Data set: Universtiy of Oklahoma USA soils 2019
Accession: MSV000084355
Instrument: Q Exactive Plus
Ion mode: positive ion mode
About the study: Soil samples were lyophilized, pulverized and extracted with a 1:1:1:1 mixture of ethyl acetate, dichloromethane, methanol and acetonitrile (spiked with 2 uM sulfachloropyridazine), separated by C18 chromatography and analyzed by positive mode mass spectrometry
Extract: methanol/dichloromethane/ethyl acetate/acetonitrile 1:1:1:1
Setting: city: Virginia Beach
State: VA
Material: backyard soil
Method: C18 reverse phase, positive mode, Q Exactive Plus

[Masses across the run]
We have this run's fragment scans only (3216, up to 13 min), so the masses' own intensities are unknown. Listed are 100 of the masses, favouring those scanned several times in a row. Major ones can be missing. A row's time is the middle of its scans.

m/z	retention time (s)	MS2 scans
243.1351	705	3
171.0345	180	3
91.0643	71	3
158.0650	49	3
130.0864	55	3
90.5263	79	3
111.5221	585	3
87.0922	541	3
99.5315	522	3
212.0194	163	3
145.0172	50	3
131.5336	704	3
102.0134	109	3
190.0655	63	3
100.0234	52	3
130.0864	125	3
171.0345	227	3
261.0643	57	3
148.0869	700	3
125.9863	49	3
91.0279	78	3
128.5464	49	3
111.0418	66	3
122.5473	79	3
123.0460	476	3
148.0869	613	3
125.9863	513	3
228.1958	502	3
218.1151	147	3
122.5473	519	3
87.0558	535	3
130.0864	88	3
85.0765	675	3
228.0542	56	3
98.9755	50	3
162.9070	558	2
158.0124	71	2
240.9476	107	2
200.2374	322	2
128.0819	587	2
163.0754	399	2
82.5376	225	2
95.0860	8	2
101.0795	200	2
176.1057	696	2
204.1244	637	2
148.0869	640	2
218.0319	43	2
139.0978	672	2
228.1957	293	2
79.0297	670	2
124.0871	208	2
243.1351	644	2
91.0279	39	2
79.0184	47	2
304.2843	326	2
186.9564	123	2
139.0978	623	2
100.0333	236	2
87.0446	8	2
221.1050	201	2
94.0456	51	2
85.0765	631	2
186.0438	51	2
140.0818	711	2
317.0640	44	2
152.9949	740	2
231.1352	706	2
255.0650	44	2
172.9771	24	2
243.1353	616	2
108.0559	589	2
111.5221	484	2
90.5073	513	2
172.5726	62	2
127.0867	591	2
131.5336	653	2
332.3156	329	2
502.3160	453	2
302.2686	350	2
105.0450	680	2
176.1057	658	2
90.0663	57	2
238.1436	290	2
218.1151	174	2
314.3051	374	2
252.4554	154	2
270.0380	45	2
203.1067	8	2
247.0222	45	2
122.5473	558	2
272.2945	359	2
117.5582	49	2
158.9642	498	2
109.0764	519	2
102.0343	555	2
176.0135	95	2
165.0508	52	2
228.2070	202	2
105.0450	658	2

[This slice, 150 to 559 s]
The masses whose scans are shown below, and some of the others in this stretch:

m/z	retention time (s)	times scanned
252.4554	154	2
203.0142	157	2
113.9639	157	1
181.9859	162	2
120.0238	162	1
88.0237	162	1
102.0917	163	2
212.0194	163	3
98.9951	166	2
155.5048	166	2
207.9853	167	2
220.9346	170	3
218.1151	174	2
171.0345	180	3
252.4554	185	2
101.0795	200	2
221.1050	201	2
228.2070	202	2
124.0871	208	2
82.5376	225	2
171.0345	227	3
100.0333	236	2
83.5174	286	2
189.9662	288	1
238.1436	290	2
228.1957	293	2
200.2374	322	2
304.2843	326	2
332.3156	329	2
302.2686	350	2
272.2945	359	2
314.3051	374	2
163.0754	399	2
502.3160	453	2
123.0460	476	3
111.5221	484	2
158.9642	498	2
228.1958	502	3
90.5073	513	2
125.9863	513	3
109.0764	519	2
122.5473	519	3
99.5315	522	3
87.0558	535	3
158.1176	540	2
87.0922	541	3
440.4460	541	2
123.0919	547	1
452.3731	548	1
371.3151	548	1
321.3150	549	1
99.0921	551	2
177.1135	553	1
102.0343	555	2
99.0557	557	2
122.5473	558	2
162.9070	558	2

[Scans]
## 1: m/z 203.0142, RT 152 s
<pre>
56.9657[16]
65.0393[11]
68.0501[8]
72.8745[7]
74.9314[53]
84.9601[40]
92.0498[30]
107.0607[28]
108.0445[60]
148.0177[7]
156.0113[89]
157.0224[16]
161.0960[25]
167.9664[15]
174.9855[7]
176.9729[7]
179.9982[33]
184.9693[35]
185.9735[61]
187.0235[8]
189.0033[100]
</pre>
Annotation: Small ions: 108.0445 C6H6NO+, 107.0607 C6H7N2+, 68.0501 C4H6N+, 65.0393 C5H5+.

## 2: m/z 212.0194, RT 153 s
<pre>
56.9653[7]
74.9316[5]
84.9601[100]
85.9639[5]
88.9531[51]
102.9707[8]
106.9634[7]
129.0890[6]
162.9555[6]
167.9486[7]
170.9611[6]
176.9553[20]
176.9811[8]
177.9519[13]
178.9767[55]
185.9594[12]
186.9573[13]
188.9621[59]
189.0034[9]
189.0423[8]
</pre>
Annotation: Likely inorganic or metal-containing ion.

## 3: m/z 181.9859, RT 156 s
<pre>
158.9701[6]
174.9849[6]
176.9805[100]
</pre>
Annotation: Likely inorganic or metal-containing ion.

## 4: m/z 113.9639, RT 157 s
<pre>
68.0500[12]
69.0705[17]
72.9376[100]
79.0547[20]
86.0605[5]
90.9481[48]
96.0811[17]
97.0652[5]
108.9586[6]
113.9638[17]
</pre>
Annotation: Probably not a sample metabolite as such: iron adduct ion, FeC2H4NO+.

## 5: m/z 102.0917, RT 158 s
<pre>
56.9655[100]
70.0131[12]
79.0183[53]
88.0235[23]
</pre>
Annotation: Tentative composition C5H12NO+. This ion alone may not settle the call. Some main peaks are unassigned, so the spectrum may be mixed.

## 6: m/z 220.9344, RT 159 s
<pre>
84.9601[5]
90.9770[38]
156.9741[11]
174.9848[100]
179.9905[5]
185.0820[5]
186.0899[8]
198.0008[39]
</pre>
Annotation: Likely inorganic or metal-containing ion.

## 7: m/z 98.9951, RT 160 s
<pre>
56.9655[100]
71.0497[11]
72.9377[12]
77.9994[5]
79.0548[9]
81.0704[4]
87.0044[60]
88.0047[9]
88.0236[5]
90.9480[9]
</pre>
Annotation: Unassigned.

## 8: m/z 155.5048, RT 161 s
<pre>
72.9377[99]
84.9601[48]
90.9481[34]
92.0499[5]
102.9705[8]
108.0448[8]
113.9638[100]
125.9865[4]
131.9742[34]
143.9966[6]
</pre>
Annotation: Likely inorganic or metal-containing ion.

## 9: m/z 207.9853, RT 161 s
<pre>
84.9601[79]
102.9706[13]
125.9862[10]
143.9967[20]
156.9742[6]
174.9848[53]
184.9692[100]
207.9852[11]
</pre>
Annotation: Likely inorganic or metal-containing ion.

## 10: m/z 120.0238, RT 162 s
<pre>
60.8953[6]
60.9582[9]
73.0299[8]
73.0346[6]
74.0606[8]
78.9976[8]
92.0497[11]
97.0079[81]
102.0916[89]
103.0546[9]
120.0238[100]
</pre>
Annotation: Not annotated.

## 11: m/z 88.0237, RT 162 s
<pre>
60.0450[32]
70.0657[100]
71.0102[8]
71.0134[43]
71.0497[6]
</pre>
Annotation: No annotation.

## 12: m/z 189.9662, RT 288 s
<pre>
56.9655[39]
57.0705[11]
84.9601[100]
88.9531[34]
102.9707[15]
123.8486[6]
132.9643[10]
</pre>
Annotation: Likely inorganic or metal-containing ion.

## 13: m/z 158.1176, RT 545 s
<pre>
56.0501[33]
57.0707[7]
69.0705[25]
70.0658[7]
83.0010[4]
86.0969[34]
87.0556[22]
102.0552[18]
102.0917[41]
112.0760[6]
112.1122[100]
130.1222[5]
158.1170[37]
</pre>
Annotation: Likely formula C8H15NO2 ([M+H]+, ion C8H16NO2+).
Annotated peaks:
  m/z 56.0501 C3H6N+ loss of C5H10O2
  m/z 57.0707 C4H9+ loss of C4H7NO2
  m/z 69.0705 C5H9+ loss of C3H7NO2
  m/z 70.0658 C4H8N+ loss of C4H8O2
  m/z 86.0969 C5H12N+ loss of C3H4O2
  m/z 102.0552 C4H8NO2+ loss of C4H8
  m/z 102.0917 C5H12NO+ loss of C3H4O
  m/z 112.0760 C6H10NO+ loss of C2H6O
  m/z 112.1122 C7H14N+ loss of CH2O2
  m/z 130.1222 C7H16NO+ loss of CO
  m/z 158.1170 precursor

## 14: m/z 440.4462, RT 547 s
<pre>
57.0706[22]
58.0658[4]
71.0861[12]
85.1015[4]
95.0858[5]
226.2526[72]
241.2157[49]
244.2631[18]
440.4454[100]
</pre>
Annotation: Likely formula C28H57NO2 ([M+H]+, ion C28H58NO2+). Class: Fatty Acyls.
Annotated peaks:
  m/z 57.0706 C4H9+
  m/z 58.0658 C3H8N+
  m/z 71.0861 C5H11+
  m/z 85.1015 C6H13+
  m/z 95.0858 C7H11+
  m/z 226.2526 C15H32N+
  m/z 241.2157 C15H29O2+ loss of C13H29N
  m/z 244.2631 C15H34NO+ loss of C13H24O
  m/z 440.4454 precursor

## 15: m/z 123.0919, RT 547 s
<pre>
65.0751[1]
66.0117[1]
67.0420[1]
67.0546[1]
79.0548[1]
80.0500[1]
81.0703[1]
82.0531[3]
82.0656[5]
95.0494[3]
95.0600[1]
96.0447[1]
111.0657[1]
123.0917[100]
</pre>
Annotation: Ion formula C7H11N2+; adduct and structure open.
Annotated peaks:
  m/z 67.0546 C5H7+ loss of C2H4N2
  m/z 79.0548 C6H7+ loss of CH4N2
  m/z 80.0500 C5H6N+ loss of C2H5N
  m/z 81.0703 C6H9+ loss of CH2N2
  m/z 82.0656 C5H8N+ loss of C2H3N
  m/z 95.0600 C5H7N2+ loss of C2H4
  m/z 123.0917 precursor

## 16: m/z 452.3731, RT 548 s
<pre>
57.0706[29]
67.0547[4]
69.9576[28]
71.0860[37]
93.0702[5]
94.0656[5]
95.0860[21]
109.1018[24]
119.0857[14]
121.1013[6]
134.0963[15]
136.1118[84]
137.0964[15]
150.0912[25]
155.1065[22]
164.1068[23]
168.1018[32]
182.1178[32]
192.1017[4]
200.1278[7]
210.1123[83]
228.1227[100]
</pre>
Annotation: Tentative composition C27H50NO4+. Class: Fatty Acyls.
Annotated peaks:
  m/z 57.0706 C4H9+
  m/z 67.0547 C5H7+
  m/z 71.0860 C5H11+
  m/z 93.0702 C7H9+
  m/z 94.0656 C6H8N+
  m/z 95.0860 C7H11+
  m/z 109.1018 C8H13+
  m/z 119.0857 C9H11+
  m/z 121.1013 C9H13+
  m/z 134.0963 C9H12N+
  m/z 136.1118 C9H14N+
  m/z 137.0964 C9H13O+
  m/z 150.0912 C9H12NO+
  m/z 155.1065 C9H15O2+
  m/z 164.1068 C10H14NO+
  m/z 168.1018 C9H14NO2+
  m/z 182.1178 C10H16NO2+
  m/z 192.1017 C11H14NO2+
  m/z 200.1278 C10H18NO3+
  m/z 210.1123 C11H16NO3+
  m/z 228.1227 C11H18NO4+

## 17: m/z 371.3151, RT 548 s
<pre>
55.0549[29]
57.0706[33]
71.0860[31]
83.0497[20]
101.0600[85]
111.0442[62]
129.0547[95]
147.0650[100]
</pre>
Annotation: Level 2: Di(2-ethylhexyl) adipate | C22H42O4 | [M+H]+ | CCCCC(CC)COC(=O)CCCCC(=O)OCC(CC)CCCC.
Annotated peaks:
  m/z 55.0549 C4H7+
  m/z 57.0706 C4H9+
  m/z 71.0860 C5H11+
  m/z 83.0497 C5H7O+
  m/z 101.0600 C5H9O2+
  m/z 111.0442 C6H7O2+
  m/z 129.0547 C6H9O3+
  m/z 147.0650 C6H11O4+

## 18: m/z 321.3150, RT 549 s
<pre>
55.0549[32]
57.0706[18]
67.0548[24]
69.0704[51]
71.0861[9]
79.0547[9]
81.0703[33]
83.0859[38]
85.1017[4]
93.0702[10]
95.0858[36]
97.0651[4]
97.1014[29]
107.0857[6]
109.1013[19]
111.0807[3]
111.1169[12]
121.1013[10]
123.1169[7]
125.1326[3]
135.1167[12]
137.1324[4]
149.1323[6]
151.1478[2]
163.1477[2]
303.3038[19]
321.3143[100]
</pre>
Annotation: Ion formula C22H41O+; adduct and structure open.
Annotated peaks:
  m/z 55.0549 C4H7+
  m/z 57.0706 C4H9+
  m/z 67.0548 C5H7+
  m/z 69.0704 C5H9+
  m/z 71.0861 C5H11+
  m/z 79.0547 C6H7+
  m/z 81.0703 C6H9+
  m/z 83.0859 C6H11+
  m/z 85.1017 C6H13+
  m/z 93.0702 C7H9+
  m/z 95.0858 C7H11+
  m/z 97.0651 C6H9O+
  m/z 97.1014 C7H13+
  m/z 107.0857 C8H11+
  m/z 109.1013 C8H13+
  m/z 111.0807 C7H11O+
  m/z 111.1169 C8H15+
  m/z 121.1013 C9H13+
  m/z 123.1169 C9H15+ loss of C13H26O
  m/z 125.1326 C9H17+ loss of C13H24O
  m/z 135.1167 C10H15+ loss of C12H26O
  m/z 137.1324 C10H17+ loss of C12H24O
  m/z 149.1323 C11H17+ loss of C11H24O
  m/z 151.1478 C11H19+ loss of C11H22O
  m/z 163.1477 C12H19+ loss of C10H22O
  m/z 321.3143 precursor

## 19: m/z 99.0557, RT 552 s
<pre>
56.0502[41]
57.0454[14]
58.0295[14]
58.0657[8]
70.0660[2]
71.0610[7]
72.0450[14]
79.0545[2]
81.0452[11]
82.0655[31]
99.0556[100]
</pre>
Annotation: Ion formula C4H7N2O+; adduct and structure open.
Annotated peaks:
  m/z 56.0502 C3H6N+ loss of HNCO
  m/z 57.0454 C2H5N2+ loss of C2H2O
  m/z 58.0295 C2H4NO+ loss of C2H3N
  m/z 71.0610 C3H7N2+ loss of CO
  m/z 72.0450 C3H6NO+ loss of HCN
  m/z 81.0452 C4H5N2+ loss of H2O
  m/z 99.0556 precursor

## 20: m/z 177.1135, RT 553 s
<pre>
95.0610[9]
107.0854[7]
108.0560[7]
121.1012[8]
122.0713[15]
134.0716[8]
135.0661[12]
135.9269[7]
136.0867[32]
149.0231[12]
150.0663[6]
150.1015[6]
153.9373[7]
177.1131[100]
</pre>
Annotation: Ion formula C9H13N4+; adduct and structure open.
Annotated peaks:
  m/z 95.0610 C5H7N2+ loss of C4H6N2
  m/z 108.0560 C5H6N3+ loss of C4H7N
  m/z 122.0713 C6H8N3+ loss of C3H5N
  m/z 134.0716 C7H8N3+ loss of C2H5N
  m/z 135.0661 C6H7N4+ loss of C3H6
  m/z 136.0867 C7H10N3+ loss of C2H3N
  m/z 177.1131 precursor

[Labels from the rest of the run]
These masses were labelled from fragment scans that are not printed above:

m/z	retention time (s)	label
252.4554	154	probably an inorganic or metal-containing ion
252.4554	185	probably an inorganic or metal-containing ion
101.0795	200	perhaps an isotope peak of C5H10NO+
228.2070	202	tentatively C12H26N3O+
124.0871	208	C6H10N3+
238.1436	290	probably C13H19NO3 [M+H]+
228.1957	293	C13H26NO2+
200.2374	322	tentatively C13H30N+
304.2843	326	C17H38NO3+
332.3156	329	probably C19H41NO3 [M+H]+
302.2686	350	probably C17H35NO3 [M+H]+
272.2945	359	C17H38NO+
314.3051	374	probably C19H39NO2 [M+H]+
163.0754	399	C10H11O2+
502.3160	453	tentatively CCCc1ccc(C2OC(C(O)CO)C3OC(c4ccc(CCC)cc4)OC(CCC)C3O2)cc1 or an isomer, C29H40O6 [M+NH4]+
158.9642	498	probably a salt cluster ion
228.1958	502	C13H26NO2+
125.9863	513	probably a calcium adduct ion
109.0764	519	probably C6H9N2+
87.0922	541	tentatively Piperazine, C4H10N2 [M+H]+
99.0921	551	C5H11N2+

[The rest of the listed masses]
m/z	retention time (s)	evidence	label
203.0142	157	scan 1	unassigned
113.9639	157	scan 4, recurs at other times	probably an iron adduct ion (perhaps background, or a peak's tail)
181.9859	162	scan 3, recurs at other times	probably an inorganic or metal-containing ion (perhaps background, or a peak's tail)
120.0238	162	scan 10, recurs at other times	unassigned (perhaps background, or a peak's tail)
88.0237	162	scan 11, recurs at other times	unassigned (perhaps background, or a peak's tail)
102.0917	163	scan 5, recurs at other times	tentatively C5H12NO+ (the spectrum may be mixed) (perhaps background, or a peak's tail)
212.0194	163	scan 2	probably an inorganic or metal-containing ion
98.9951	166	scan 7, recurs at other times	unassigned (perhaps background, or a peak's tail)
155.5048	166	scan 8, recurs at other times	probably an inorganic or metal-containing ion (perhaps background, or a peak's tail)
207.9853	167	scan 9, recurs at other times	probably an inorganic or metal-containing ion (perhaps background, or a peak's tail)
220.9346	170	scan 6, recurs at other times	probably an inorganic or metal-containing ion (perhaps background, or a peak's tail)
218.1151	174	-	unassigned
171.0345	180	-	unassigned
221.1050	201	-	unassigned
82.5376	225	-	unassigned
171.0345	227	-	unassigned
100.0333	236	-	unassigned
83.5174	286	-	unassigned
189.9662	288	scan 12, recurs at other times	probably an inorganic or metal-containing ion (perhaps background, or a peak's tail)
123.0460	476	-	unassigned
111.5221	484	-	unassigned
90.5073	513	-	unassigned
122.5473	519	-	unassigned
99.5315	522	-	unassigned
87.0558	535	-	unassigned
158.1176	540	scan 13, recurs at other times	probably C8H15NO2 [M+H]+ (perhaps background, or a peak's tail)
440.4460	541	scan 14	probably C28H57NO2 [M+H]+
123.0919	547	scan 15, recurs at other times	C7H11N2+ (perhaps background, or a peak's tail)
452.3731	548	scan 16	tentatively C27H50NO4+
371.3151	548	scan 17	putatively Di(2-ethylhexyl) adipate, C22H42O4 [M+H]+, usually a lab contaminant
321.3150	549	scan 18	C22H41O+
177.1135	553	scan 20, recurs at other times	C9H13N4+ (perhaps background, or a peak's tail)
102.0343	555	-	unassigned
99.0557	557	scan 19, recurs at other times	C4H7N2O+ (perhaps background, or a peak's tail)
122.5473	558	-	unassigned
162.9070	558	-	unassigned